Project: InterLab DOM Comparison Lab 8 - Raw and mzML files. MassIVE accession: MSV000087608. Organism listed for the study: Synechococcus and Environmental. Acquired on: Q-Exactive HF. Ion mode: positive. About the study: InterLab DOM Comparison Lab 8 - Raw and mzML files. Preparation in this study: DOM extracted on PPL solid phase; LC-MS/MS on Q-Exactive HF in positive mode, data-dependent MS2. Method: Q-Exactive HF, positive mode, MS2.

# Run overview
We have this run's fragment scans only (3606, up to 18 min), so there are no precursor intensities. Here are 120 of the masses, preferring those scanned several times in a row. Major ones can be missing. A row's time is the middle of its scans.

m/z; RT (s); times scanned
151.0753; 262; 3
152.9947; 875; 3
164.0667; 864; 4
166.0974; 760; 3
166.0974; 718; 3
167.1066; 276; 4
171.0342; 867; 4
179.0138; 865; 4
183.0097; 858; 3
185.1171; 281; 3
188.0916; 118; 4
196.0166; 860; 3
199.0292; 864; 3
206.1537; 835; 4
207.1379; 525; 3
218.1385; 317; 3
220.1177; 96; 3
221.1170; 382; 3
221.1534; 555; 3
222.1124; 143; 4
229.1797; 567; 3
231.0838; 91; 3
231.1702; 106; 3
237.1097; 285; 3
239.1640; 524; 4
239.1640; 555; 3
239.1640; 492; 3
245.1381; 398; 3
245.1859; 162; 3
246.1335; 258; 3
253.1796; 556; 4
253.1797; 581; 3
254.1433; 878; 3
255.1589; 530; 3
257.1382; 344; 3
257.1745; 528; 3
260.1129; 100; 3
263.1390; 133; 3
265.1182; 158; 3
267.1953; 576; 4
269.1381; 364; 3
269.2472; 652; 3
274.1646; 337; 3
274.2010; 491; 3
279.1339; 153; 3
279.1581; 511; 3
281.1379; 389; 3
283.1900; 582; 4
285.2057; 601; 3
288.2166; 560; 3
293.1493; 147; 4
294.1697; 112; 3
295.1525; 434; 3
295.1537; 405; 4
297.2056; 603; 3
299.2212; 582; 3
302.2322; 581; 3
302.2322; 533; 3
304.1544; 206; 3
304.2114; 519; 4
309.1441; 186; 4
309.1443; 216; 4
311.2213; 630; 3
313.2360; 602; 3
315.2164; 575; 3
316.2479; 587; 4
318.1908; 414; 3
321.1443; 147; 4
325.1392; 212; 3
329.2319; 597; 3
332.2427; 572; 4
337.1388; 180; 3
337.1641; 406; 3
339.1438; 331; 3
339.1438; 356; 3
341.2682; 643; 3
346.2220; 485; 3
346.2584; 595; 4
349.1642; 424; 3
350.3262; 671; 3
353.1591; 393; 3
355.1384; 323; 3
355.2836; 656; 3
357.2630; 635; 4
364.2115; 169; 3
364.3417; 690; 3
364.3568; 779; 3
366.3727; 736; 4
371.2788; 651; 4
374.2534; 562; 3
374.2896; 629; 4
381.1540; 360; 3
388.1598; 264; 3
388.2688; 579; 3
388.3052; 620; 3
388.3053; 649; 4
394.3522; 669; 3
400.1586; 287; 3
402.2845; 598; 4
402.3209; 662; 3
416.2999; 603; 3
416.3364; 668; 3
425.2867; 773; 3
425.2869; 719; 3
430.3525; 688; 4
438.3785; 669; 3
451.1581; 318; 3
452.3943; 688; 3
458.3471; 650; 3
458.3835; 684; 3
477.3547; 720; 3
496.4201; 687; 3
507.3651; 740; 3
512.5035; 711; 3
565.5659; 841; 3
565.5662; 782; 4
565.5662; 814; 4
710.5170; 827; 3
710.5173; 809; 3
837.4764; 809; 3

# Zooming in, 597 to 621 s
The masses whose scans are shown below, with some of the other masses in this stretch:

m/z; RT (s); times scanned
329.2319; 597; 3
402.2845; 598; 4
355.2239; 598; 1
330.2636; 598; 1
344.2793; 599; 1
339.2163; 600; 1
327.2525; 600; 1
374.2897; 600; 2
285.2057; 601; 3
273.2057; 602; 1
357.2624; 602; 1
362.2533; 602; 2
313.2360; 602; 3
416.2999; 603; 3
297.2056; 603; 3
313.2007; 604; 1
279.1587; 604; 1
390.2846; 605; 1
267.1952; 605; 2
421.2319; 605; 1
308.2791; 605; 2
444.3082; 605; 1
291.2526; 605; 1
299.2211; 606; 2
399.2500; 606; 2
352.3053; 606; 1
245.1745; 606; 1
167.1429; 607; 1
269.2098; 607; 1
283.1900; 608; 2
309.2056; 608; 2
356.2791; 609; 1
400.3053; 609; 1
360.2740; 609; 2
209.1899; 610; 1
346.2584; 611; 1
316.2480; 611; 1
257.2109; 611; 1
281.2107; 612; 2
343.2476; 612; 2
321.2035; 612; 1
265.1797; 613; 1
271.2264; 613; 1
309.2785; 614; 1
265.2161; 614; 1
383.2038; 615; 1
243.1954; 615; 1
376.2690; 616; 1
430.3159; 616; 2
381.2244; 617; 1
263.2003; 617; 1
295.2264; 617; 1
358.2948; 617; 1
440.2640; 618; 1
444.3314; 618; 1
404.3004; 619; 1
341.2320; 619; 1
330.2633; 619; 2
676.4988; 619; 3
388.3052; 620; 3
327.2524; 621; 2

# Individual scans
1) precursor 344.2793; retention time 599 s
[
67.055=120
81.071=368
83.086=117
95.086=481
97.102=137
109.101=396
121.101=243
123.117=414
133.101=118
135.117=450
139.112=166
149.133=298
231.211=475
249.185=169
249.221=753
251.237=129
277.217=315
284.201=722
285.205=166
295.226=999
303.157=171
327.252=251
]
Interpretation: C19H38NO4+; most likely C19H34O4 as [M+NH4]+. No structure assigned.
Peaks:
295.226: C18H31O3+
277.217: C18H29O2+
251.237: C17H31O+ (loss of C2H7NO3)
249.221: C17H29O+
249.185: C16H25O2+
231.211: C17H27+
149.133: C11H17+
139.112: C9H15O+
135.117: C10H15+
133.101: C10H13+
123.117: C9H15+
121.101: C9H13+
109.101: C8H13+
97.102: C7H13+
95.086: C7H11+
83.086: C6H11+
81.071: C6H9+
67.055: C5H7+

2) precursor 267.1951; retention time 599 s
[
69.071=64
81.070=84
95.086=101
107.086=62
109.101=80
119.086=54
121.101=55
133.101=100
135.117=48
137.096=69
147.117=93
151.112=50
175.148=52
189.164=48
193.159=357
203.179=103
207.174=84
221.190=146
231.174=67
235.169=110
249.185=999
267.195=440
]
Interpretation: Ion formula C16H27O3+; adduct and structure open. May be an in-source fragment.
Peaks:
267.195: precursor
249.185: C16H25O2+ (loss of H2O)
235.169: C15H23O2+ (loss of CH4O)
231.174: C16H23O+ (loss of 2 H2O)
221.190: C15H25O+ (loss of CH2O2)
207.174: C14H23O+ (loss of C2H4O2)
203.179: C15H23+ (loss of CH2O2 + H2O)
193.159: C13H21O+ (loss of C3H6O2)
189.164: C14H21+ (loss of C2H6O3)
175.148: C13H19+ (loss of C3H8O3)
151.112: C10H15O+
147.117: C11H15+
137.096: C9H13O+
135.117: C10H15+
133.101: C10H13+
121.101: C9H13+
119.086: C9H11+
109.101: C8H13+
107.086: C8H11+
95.086: C7H11+
81.070: C6H9+
69.071: C5H9+

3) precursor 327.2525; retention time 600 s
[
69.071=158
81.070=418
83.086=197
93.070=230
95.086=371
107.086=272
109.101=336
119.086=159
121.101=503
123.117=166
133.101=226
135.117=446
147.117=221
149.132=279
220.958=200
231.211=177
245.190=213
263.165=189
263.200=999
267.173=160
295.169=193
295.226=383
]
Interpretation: Appears at about the same time as scan 1, and the two masses fit one molecule, C19H34O4, as [M+NH4]+ there and [M+H]+ here. [M+H]+ of C19H34O4; a weak lead is dimethyl heptadec-8-enedioate, COC(=O)CCCCCCC=CCCCCCCCC(=O)OC or something close to it.
Peaks:
295.226: C18H31O3+ (loss of CH4O)
263.200: C17H27O2+
245.190: C17H25O+
231.211: C17H27+
149.132: C11H17+
147.117: C11H15+
135.117: C10H15+
133.101: C10H13+
123.117: C9H15+
121.101: C9H13+
119.086: C9H11+
109.101: C8H13+
107.086: C8H11+
95.086: C7H11+
93.070: C7H9+
83.086: C6H11+
81.070: C6H9+
69.071: C5H9+
Possible structures for C19H34O4 [M+H]+ (probability):
32% dimethyl heptadec-8-enedioate, COC(=O)CCCCCCC=CCCCCCCCC(=O)OC
68% not listed

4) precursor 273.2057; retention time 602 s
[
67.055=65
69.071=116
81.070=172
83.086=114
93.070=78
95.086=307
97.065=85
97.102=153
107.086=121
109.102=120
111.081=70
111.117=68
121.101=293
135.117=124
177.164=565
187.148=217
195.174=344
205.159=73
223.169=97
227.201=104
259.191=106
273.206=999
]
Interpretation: [M+H]+ of C15H28O4; a weak lead is 14-methoxy-14-oxotetradecanoic acid, COC(=O)CCCCCCCCCCCCC(=O)O or something close to it. Likely class: Fatty Acyls.
Peaks:
273.206: precursor
259.191: C14H27O4+ (loss of CH2)
227.201: C14H27O2+ (loss of CH2O2)
223.169: C14H23O2+
205.159: C14H21O+
195.174: C13H23O+ (loss of C2H6O3)
187.148: C14H19+
177.164: C13H21+
135.117: C10H15+
121.101: C9H13+
111.117: C8H15+
111.081: C7H11O+
109.102: C8H13+
107.086: C8H11+
97.102: C7H13+
97.065: C6H9O+
95.086: C7H11+
93.070: C7H9+
83.086: C6H11+
81.070: C6H9+
69.071: C5H9+
67.055: C5H7+
Possible structures for C15H28O4 [M+H]+ (probability):
43% 14-methoxy-14-oxotetradecanoic acid, COC(=O)CCCCCCCCCCCCC(=O)O
6% Pentadecanedioic acid, O=C(O)CCCCCCCCCCCCCC(=O)O
51% not listed

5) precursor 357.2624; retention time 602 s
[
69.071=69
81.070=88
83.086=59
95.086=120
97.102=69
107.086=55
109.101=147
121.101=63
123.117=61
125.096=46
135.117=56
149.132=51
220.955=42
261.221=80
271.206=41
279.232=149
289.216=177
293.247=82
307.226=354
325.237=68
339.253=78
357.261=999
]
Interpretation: Losses from the precursor: H2O to 339.253, CH4O to 325.237, CH2O2 + H2O to 293.247. Low-mass fragments fit 149.132 C11H17+, 135.117 C10H15+, 125.096 C8H13O+, 123.117 C9H15+, 121.101 C9H13+, 109.101 C8H13+, 107.086 C8H11+, 97.102 C7H13+, 95.086 C7H11+, 83.086 C6H11+, 81.070 C6H9+, 69.071 C5H9+. Formula: undetermined. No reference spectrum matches.

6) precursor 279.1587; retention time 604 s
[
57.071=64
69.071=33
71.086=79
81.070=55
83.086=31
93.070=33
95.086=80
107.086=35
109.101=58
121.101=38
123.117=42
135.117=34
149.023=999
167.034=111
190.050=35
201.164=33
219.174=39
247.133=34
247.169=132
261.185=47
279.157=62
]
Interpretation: C16H23O4+; most likely C16H22O4 as [M+H]+. No structure assigned. Likely class: Benzene and substituted derivatives.
Peaks:
279.157: precursor
167.034: C8H7O4+
149.023: C8H5O3+
123.117: C9H15+
109.101: C8H13+
95.086: C7H11+
81.070: C6H9+
71.086: C5H11+
57.071: C4H9+

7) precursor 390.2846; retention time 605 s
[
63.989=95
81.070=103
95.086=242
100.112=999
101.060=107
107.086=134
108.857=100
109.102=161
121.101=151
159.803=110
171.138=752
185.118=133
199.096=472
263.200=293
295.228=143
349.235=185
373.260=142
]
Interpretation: Tentative composition C20H40NO6+.
Peaks:
373.260: C20H37O6+ (loss of NH3)
295.228: C18H31O3+
263.200: C17H27O2+
199.096: C10H15O4+
185.118: C10H17O3+
171.138: C10H19O2+
121.101: C9H13+
109.102: C8H13+
107.086: C8H11+
101.060: C5H9O2+
100.112: C6H14N+
95.086: C7H11+
81.070: C6H9+

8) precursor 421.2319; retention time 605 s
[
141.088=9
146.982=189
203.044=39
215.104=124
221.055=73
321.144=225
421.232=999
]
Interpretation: C18H39NaO7P+; most likely C18H39O7P as [M+Na]+. No structure assigned. Likely class: Organic phosphoric acids and derivatives.
Peaks:
421.232: precursor
321.144: C12H27NaO6P+
221.055: C6H15NaO5P+
203.044: C6H13NaO4P+
146.982: C2H5NaO4P+
141.088: C6H14NaO2+
Possible structures for C18H39O7P [M+Na]+ (probability):
17% Tri(butoxyethyl)phosphate, CCCCOCCOP(=O)(OCCOCCCC)OCCOCCCC
83% not listed

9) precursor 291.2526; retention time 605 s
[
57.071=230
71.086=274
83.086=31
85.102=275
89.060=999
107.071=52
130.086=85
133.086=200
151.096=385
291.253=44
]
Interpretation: [M+H]+ of C16H34O4; a weak lead is 2-[2-(2-decoxyethoxy)ethoxy]ethanol, CCCCCCCCCCOCCOCCOCCO or something close to it.
Peaks:
291.253: precursor
151.096: C6H15O4+
107.071: C4H11O3+
85.102: C6H13+
71.086: C5H11+
57.071: C4H9+

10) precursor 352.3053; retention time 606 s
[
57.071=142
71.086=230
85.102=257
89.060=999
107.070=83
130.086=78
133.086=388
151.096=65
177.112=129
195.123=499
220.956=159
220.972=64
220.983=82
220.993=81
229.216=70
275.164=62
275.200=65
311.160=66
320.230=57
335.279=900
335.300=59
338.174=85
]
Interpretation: C18H42NO5+; most likely C18H38O5 as [M+NH4]+. No structure assigned. Likely class: Organooxygen compounds.
Peaks:
335.279: C18H39O5+ (loss of NH3)
195.123: C8H19O5+
151.096: C6H15O4+
107.070: C4H11O3+
85.102: C6H13+
71.086: C5H11+
57.071: C4H9+
Possible structures for C18H38O5 [M+NH4]+ (probability):
37% 2-[2-[2-(2-decoxyethoxy)ethoxy]ethoxy]ethanol, CCCCCCCCCCOCCOCCOCCOCCO
5% 2-[2-[2-[2-(8-methylnonoxy)ethoxy]ethoxy]ethoxy]ethanol, CC(C)CCCCCCCOCCOCCOCCOCCO
58% not listed

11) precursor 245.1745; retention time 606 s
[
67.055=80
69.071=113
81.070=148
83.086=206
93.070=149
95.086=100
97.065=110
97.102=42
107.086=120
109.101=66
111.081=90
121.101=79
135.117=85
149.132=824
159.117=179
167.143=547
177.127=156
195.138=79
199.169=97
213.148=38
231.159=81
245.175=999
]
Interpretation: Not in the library, but it fragments like Dodecanedioic acid (O=C(O)CCCCCCCCCCC(=O)O) offset by +14.0157 = +CH2. That gives C13H24O4 ([M+H]+). Reads as one more CH2 (methylated form or homolog). The link is tentative.
Peaks:
245.175: precursor
231.159: C12H23O4+ (loss of CH2)
213.148: C12H21O3+ (loss of CH4O)
199.169: C12H23O2+ (loss of CH2O2)
195.138: C12H19O2+
177.127: C12H17O+
167.143: C11H19O+ (loss of C2H6O3)
159.117: C12H15+
149.132: C11H17+
135.117: C10H15+
121.101: C9H13+
111.081: C7H11O+
109.101: C8H13+
107.086: C8H11+
97.102: C7H13+
97.065: C6H9O+
95.086: C7H11+
93.070: C7H9+
83.086: C6H11+
81.070: C6H9+
69.071: C5H9+
67.055: C5H7+

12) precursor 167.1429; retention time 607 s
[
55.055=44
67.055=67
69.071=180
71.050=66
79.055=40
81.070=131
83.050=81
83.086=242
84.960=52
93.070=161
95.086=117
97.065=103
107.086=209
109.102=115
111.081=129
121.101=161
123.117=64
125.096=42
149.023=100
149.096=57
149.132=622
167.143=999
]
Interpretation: Ion formula C11H19O+; adduct and structure open.
Peaks:
167.143: precursor
149.132: C11H17+ (loss of H2O)
125.096: C8H13O+ (loss of C3H6)
123.117: C9H15+ (loss of C2H4O)
121.101: C9H13+ (loss of C2H6O)
111.081: C7H11O+ (loss of C4H8)
109.102: C8H13+ (loss of C3H6O)
107.086: C8H11+ (loss of C3H8O)
97.065: C6H9O+ (loss of C5H10)
95.086: C7H11+ (loss of C4H8O)
93.070: C7H9+ (loss of C4H10O)
83.086: C6H11+ (loss of C5H8O)
83.050: C5H7O+ (loss of C6H12)
81.070: C6H9+ (loss of C5H10O)
79.055: C6H7+ (loss of C5H12O)
71.050: C4H7O+ (loss of C7H12)
69.071: C5H9+ (loss of C6H10O)
67.055: C5H7+
55.055: C4H7+

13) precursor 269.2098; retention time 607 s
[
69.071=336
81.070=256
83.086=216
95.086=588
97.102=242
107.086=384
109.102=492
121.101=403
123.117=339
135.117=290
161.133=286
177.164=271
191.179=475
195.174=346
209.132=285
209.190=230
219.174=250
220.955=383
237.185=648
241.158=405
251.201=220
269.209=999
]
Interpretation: Losses from the precursor: H2O to 251.201, CH4O to 237.185, C2H4O2 to 209.190. Low-mass fragments fit 135.117 C10H15+, 123.117 C9H15+, 121.101 C9H13+, 109.102 C8H13+, 107.086 C8H11+, 97.102 C7H13+, 95.086 C7H11+, 83.086 C6H11+, 81.070 C6H9+. Formula: undetermined. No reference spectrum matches.

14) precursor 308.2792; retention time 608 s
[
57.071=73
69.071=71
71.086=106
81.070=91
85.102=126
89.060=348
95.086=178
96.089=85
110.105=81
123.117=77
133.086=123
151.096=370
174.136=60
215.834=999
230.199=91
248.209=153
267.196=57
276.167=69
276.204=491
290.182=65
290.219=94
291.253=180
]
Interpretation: Elutes with scan 9, and the two masses fit one molecule, C16H34O4, as [M+H]+ there and [M+NH4]+ here. That would make the ion C16H38NO4+.

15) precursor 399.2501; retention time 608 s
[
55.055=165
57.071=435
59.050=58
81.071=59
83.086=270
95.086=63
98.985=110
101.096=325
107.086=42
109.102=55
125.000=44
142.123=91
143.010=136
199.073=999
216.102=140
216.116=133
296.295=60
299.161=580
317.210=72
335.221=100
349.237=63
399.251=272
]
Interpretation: Comes out with scan 8, and together they fit one molecule, C18H39O7P, as [M+Na]+ there and [M+H]+ here. Tri(butoxyethyl)phosphate, CCCCOCCOP(=O)(OCCOCCCC)OCCOCCCC; C18H39O7P, [M+H]+. No standard was run.
Peaks:
399.251: precursor
299.161: C12H28O6P+
199.073: C6H16O5P+
143.010: C2H8O5P+
125.000: C2H6O4P+
109.102: C8H13+
107.086: C8H11+
101.096: C6H13O+
98.985: H4O4P+
95.086: C7H11+
83.086: C6H11+
81.071: C6H9+
59.050: C3H7O+
57.071: C4H9+
55.055: C4H7+
Possible structures for C18H39O7P [M+H]+ (probability):
93% Tri(butoxyethyl)phosphate, CCCCOCCOP(=O)(OCCOCCCC)OCCOCCCC
7% not listed

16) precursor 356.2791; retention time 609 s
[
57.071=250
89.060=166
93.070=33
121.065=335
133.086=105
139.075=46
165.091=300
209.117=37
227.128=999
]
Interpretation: Ion formula C20H38NO4+; adduct and structure open.
Peaks:
227.128: C12H19O4+
165.091: C10H13O2+
139.075: C8H11O2+
121.065: C8H9O+
57.071: C4H9+

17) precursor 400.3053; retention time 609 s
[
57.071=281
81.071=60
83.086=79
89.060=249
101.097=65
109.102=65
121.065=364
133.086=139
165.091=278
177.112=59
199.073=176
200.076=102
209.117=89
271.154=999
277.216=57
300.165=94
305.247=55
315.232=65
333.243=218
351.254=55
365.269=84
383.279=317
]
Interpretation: Ion formula C22H42NO5+; adduct and structure open.
Peaks:
383.279: C22H39O5+ (loss of NH3)
365.269: C22H37O4+ (loss of H2O + NH3)
351.254: C21H35O4+
333.243: C21H33O3+
315.232: C21H31O2+
305.247: C20H33O2+
271.154: C14H23O5+
209.117: C12H17O3+
165.091: C10H13O2+
121.065: C8H9O+
109.102: C8H13+
101.097: C6H13O+
83.086: C6H11+
81.071: C6H9+
57.071: C4H9+

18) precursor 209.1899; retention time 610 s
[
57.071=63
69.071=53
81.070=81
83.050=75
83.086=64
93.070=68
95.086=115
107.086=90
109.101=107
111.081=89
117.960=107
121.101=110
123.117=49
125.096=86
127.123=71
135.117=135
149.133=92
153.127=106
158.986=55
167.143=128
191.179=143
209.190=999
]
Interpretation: Ion formula C14H25O+; adduct and structure open.
Peaks:
209.190: precursor
191.179: C14H23+ (loss of H2O)
167.143: C11H19O+ (loss of C3H6)
153.127: C10H17O+ (loss of C4H8)
149.133: C11H17+ (loss of C3H8O)
135.117: C10H15+ (loss of C4H10O)
125.096: C8H13O+ (loss of C6H12)
123.117: C9H15+ (loss of C5H10O)
121.101: C9H13+ (loss of C5H12O)
111.081: C7H11O+ (loss of C7H14)
109.101: C8H13+
107.086: C8H11+
95.086: C7H11+
93.070: C7H9+
83.086: C6H11+
83.050: C5H7O+
81.070: C6H9+
69.071: C5H9+
57.071: C4H9+

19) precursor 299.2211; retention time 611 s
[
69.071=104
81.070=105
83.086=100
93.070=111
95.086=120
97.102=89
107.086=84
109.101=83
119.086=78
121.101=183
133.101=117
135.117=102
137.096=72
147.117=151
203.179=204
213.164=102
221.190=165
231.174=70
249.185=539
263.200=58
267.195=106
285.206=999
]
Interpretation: Ion formula C17H31O4+; adduct and structure open.
Peaks:
285.206: C16H29O4+ (loss of CH2)
267.195: C16H27O3+ (loss of CH4O)
263.200: C17H27O2+ (loss of 2 H2O)
249.185: C16H25O2+
231.174: C16H23O+
221.190: C15H25O+ (loss of C2H6O3)
213.164: C16H21+
203.179: C15H23+
147.117: C11H15+
137.096: C9H13O+
135.117: C10H15+
133.101: C10H13+
121.101: C9H13+
119.086: C9H11+
109.101: C8H13+
107.086: C8H11+
97.102: C7H13+
95.086: C7H11+
93.070: C7H9+
83.086: C6H11+
81.070: C6H9+
69.071: C5H9+

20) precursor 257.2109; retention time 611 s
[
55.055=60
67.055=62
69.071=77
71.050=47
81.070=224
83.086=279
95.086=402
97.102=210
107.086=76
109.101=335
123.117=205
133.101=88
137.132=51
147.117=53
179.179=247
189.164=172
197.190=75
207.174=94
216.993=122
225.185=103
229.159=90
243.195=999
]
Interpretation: C15H29O3+; most likely C15H28O3 as [M+H]+. No structure assigned.
Peaks:
243.195: C14H27O3+ (loss of CH2)
225.185: C14H25O2+ (loss of CH4O)
207.174: C14H23O+
197.190: C13H25O+ (loss of C2H4O2)
189.164: C14H21+
179.179: C13H23+ (loss of C2H6O3)
137.132: C10H17+
133.101: C10H13+
123.117: C9H15+
109.101: C8H13+
107.086: C8H11+
97.102: C7H13+
95.086: C7H11+
83.086: C6H11+
81.070: C6H9+
71.050: C4H7O+
69.071: C5H9+
67.055: C5H7+
55.055: C4H7+
Possible structures for C15H28O3 [M+H]+ (probability):
15% methyl 12-oxotetradecanoate, CCC(=O)CCCCCCCCCCC(=O)OC
85% not listed

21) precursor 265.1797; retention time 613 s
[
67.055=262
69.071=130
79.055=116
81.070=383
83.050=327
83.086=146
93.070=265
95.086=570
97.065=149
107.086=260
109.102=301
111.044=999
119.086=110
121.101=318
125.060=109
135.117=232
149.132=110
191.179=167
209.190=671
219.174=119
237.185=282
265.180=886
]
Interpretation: Ion formula C16H25O3+; adduct and structure open.
Peaks:
265.180: precursor
237.185: C15H25O2+ (loss of CO)
219.174: C15H23O+ (loss of CH2O2)
209.190: C14H25O+ (loss of C2O2)
191.179: C14H23+ (loss of C2H2O3)
149.132: C11H17+
135.117: C10H15+
125.060: C7H9O2+
121.101: C9H13+
119.086: C9H11+
111.044: C6H7O2+
109.102: C8H13+
107.086: C8H11+
97.065: C6H9O+
95.086: C7H11+
93.070: C7H9+
83.086: C6H11+
83.050: C5H7O+
81.070: C6H9+
79.055: C6H7+
69.071: C5H9+
67.055: C5H7+

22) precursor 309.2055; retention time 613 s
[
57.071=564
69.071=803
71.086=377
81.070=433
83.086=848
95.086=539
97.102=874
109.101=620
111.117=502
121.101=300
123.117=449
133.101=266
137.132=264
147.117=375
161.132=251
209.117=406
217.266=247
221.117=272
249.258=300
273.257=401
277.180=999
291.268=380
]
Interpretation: Ion formula C18H29O4+; adduct and structure open.
Peaks:
277.180: C17H25O3+ (loss of CH4O)
221.117: C13H17O3+ (loss of C5H12O)
209.117: C12H17O3+
161.132: C12H17+
147.117: C11H15+
137.132: C10H17+
133.101: C10H13+
123.117: C9H15+
121.101: C9H13+
111.117: C8H15+
109.101: C8H13+
97.102: C7H13+
95.086: C7H11+
83.086: C6H11+
81.070: C6H9+
71.086: C5H11+
69.071: C5H9+
57.071: C4H9+

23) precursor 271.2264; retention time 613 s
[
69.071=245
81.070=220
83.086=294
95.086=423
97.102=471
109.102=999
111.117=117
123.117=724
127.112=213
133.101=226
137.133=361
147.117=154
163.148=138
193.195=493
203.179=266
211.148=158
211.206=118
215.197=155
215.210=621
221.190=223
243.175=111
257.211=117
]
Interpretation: C16H31O3+; most likely C16H30O3 as [M+H]+. No structure assigned.
Peaks:
257.211: C15H29O3+ (loss of CH2)
221.190: C15H25O+
211.206: C14H27O+ (loss of C2H4O2)
203.179: C15H23+
193.195: C14H25+ (loss of C2H6O3)
147.117: C11H15+
137.133: C10H17+
133.101: C10H13+
127.112: C8H15O+
123.117: C9H15+
111.117: C8H15+
109.102: C8H13+
97.102: C7H13+
95.086: C7H11+
83.086: C6H11+
81.070: C6H9+
69.071: C5H9+

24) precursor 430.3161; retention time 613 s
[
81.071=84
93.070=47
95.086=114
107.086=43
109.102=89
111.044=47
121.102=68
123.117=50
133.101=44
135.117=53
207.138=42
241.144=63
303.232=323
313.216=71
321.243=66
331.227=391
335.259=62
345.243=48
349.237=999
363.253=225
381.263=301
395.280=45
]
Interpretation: C23H44NO6+; most likely C23H40O6 as [M+NH4]+. No structure assigned.
Peaks:
395.280: C23H39O5+ (loss of H2O + NH3)
381.263: C22H37O5+
363.253: C22H35O4+
349.237: C21H33O4+
345.243: C22H33O3+
335.259: C21H35O3+
331.227: C21H31O3+
321.243: C20H33O3+
303.232: C20H31O2+
241.144: C13H21O4+
207.138: C13H19O2+
135.117: C10H15+
133.101: C10H13+
123.117: C9H15+
121.102: C9H13+
111.044: C6H7O2+
109.102: C8H13+
107.086: C8H11+
95.086: C7H11+
93.070: C7H9+
81.071: C6H9+

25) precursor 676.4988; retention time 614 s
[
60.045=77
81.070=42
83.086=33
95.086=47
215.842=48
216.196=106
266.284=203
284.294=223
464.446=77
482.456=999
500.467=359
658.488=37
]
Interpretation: C36H70NO10+; most likely C36H69NO10 as [M+H]+. No structure assigned.
Peaks:
500.467: C30H62NO4+
482.456: C30H60NO3+
464.446: C30H58NO2+
284.294: C18H38NO+
266.284: C18H36N+
216.196: C12H26NO2+
95.086: C7H11+
81.070: C6H9+
60.045: C2H6NO+
Possible structures for C36H69NO10 [M+H]+ (probability):
19% CCCCCCCCCCCCCCCC(O)C(COC1OC(C(=O)O)C(O)C(O)C1O)NC(=O)C(O)CCCCCCCCCC (in silico)
81% not listed

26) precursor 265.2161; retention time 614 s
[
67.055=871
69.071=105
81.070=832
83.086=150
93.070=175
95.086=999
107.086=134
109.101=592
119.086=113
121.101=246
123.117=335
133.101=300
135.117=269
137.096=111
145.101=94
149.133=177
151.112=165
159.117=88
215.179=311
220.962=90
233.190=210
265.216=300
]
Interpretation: Ion formula C17H29O2+; adduct and structure open. Likely class: Fatty Acyls.
Peaks:
265.216: precursor
233.190: C16H25O+ (loss of CH4O)
215.179: C16H23+
151.112: C10H15O+
149.133: C11H17+
145.101: C11H13+
137.096: C9H13O+
135.117: C10H15+
133.101: C10H13+
123.117: C9H15+
121.101: C9H13+
119.086: C9H11+
109.101: C8H13+
107.086: C8H11+
95.086: C7H11+
93.070: C7H9+
83.086: C6H11+
81.070: C6H9+
69.071: C5H9+
67.055: C5H7+

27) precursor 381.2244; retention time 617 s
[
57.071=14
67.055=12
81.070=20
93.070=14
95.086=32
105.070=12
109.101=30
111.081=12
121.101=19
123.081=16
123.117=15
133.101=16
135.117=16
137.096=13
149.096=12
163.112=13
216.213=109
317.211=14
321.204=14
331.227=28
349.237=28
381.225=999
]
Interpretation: C19H34NaO6+; most likely C19H34O6 as [M+Na]+. No structure assigned. This ion alone may not settle the call.
Peaks:
381.225: precursor
321.204: C17H30NaO4+ (loss of C2H4O2)
163.112: C11H15O+
149.096: C10H13O+
137.096: C9H13O+
135.117: C10H15+
133.101: C10H13+
123.117: C9H15+
123.081: C8H11O+
121.101: C9H13+
111.081: C7H11O+
109.101: C8H13+
105.070: C8H9+
95.086: C7H11+
93.070: C7H9+
81.070: C6H9+
67.055: C5H7+
57.071: C4H9+

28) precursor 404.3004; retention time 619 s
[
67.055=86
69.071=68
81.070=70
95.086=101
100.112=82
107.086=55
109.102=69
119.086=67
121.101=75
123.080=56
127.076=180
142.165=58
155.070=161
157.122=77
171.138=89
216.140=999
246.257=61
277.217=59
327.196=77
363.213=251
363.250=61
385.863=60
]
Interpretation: Low-mass fragments fit 171.138 C10H19O2+, 155.070 C8H11O3+, 127.076 C7H11O2+, 121.101 C9H13+, 119.086 C9H11+, 109.102 C8H13+, 107.086 C8H11+, 100.112 C6H14N+, 95.086 C7H11+, 81.070 C6H9+. Formula: undetermined. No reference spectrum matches.

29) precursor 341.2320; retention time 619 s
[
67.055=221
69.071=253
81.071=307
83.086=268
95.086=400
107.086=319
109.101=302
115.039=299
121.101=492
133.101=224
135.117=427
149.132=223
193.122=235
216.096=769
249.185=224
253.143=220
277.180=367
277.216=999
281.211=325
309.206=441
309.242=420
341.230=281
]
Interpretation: Tentative composition C19H33O5+.
Peaks:
341.230: precursor
281.211: C17H29O3+ (loss of C2H4O2)
277.216: C18H29O2+ (loss of CH2O2 + H2O)
277.180: C17H25O3+
253.143: C14H21O4+ (loss of C5H12O)
249.185: C16H25O2+ (loss of C3H8O3)
193.122: C12H17O2+
149.132: C11H17+
135.117: C10H15+
133.101: C10H13+
121.101: C9H13+
115.039: C5H7O3+
109.101: C8H13+
107.086: C8H11+
95.086: C7H11+
83.086: C6H11+
81.071: C6H9+
69.071: C5H9+
67.055: C5H7+

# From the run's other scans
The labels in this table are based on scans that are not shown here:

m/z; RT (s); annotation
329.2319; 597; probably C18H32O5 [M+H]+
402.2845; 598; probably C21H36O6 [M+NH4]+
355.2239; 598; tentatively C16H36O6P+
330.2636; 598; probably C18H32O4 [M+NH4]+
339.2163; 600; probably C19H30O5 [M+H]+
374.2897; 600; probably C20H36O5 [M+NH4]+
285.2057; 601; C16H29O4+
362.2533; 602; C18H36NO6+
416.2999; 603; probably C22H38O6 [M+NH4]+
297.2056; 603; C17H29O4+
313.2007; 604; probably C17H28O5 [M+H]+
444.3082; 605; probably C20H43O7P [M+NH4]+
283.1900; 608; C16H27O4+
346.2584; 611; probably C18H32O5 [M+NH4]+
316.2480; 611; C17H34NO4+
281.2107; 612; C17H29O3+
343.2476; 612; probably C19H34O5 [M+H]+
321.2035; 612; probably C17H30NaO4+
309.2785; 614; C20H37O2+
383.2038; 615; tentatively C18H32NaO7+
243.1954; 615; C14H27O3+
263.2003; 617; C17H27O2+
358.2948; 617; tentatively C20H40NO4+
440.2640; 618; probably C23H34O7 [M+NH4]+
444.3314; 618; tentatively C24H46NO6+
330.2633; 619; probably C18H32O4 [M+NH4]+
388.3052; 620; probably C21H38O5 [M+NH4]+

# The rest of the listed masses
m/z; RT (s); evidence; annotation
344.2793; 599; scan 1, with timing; probably [M+NH4]+ of the molecule that gives 327.2525 (tentatively dimethyl heptadec-8-enedioate or an isomer)
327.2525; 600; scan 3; tentatively dimethyl heptadec-8-enedioate or an isomer, C19H34O4 [M+H]+
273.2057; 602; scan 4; tentatively 14-methoxy-14-oxotetradecanoic acid or an isomer, C15H28O4 [M+H]+
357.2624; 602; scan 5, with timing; probably [M+H]+ of the molecule that gives 374.2897 (C20H36O5)
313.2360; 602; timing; probably [M+H]+ of the molecule that gives 330.2636 (C18H32O4)
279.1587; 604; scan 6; probably C16H22O4 [M+H]+
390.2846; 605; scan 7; tentatively C20H40NO6+
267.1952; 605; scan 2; C16H27O3+
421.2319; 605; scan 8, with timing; probably [M+Na]+ of the molecule that gives 399.2500 (Tri(butoxyethyl)phosphate), usually a lab contaminant
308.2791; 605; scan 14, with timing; probably [M+NH4]+ of the molecule that gives 291.2526 (tentatively 2-[2-(2-decoxyethoxy)ethoxy]ethanol or an isomer), usually a lab contaminant
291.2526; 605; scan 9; tentatively 2-[2-(2-decoxyethoxy)ethoxy]ethanol or an isomer, C16H34O4 [M+H]+, usually a lab contaminant
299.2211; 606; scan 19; C17H31O4+
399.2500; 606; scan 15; Tri(butoxyethyl)phosphate, C18H39O7P [M+H]+, usually a lab contaminant
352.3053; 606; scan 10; probably C18H38O5 [M+NH4]+
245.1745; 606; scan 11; probably C13H24O4 [M+H]+
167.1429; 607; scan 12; C11H19O+
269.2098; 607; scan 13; unassigned
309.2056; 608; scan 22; C18H29O4+
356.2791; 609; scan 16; C20H38NO4+
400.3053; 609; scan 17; C22H42NO5+
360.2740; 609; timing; probably [M+NH4]+ of the molecule that gives 343.2476 (C19H34O5)
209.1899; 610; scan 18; C14H25O+
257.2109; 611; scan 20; probably C15H28O3 [M+H]+
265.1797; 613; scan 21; C16H25O3+
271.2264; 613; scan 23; probably C16H30O3 [M+H]+
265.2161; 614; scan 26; C17H29O2+
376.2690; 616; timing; probably [M+NH4]+ of the molecule that gives 381.2244 (C19H34O6)
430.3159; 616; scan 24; probably C23H40O6 [M+NH4]+
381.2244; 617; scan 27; probably C19H34O6 [M+Na]+
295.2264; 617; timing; probably [M+H-H2O]+ of the molecule that gives 330.2633 (C18H32O4)
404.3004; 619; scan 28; unassigned
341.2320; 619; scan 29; tentatively C19H33O5+
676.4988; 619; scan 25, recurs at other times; probably C36H69NO10 [M+H]+ (perhaps background, or a peak's tail)
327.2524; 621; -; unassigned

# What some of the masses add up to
- At 598 s, 2 masses probably come from one molecule, C18H32O4: 330.2636 [M+NH4]+ and 313.2360 [M+H]+.
- At 600 s, 2 masses probably come from one molecule, tentatively dimethyl heptadec-8-enedioate or an isomer (C19H34O4): 327.2525 [M+H]+ and 344.2793 [M+NH4]+.
- At 600 s, 2 masses probably come from one molecule, C20H36O5: 374.2897 [M+NH4]+ and 357.2624 [M+H]+.
- At 605 s, 2 masses probably come from one molecule, tentatively 2-[2-(2-decoxyethoxy)ethoxy]ethanol or an isomer (C16H34O4), usually a lab contaminant: 291.2526 [M+H]+ and 308.2791 [M+NH4]+.
- At 606 s, 2 masses probably come from one molecule, Tri(butoxyethyl)phosphate (C18H39O7P), usually a lab contaminant: 399.2500 [M+H]+ and 421.2319 [M+Na]+.
- At 612 s, 2 masses probably come from one molecule, C19H34O5: 343.2476 [M+H]+ and 360.2740 [M+NH4]+.
- At 617 s, 2 masses probably come from one molecule, C19H34O6: 381.2244 [M+Na]+ and 376.2690 [M+NH4]+.
- At 619 s, 2 masses probably come from one molecule, C18H32O4: 330.2633 [M+NH4]+ and 295.2264 [M+H-H2O]+.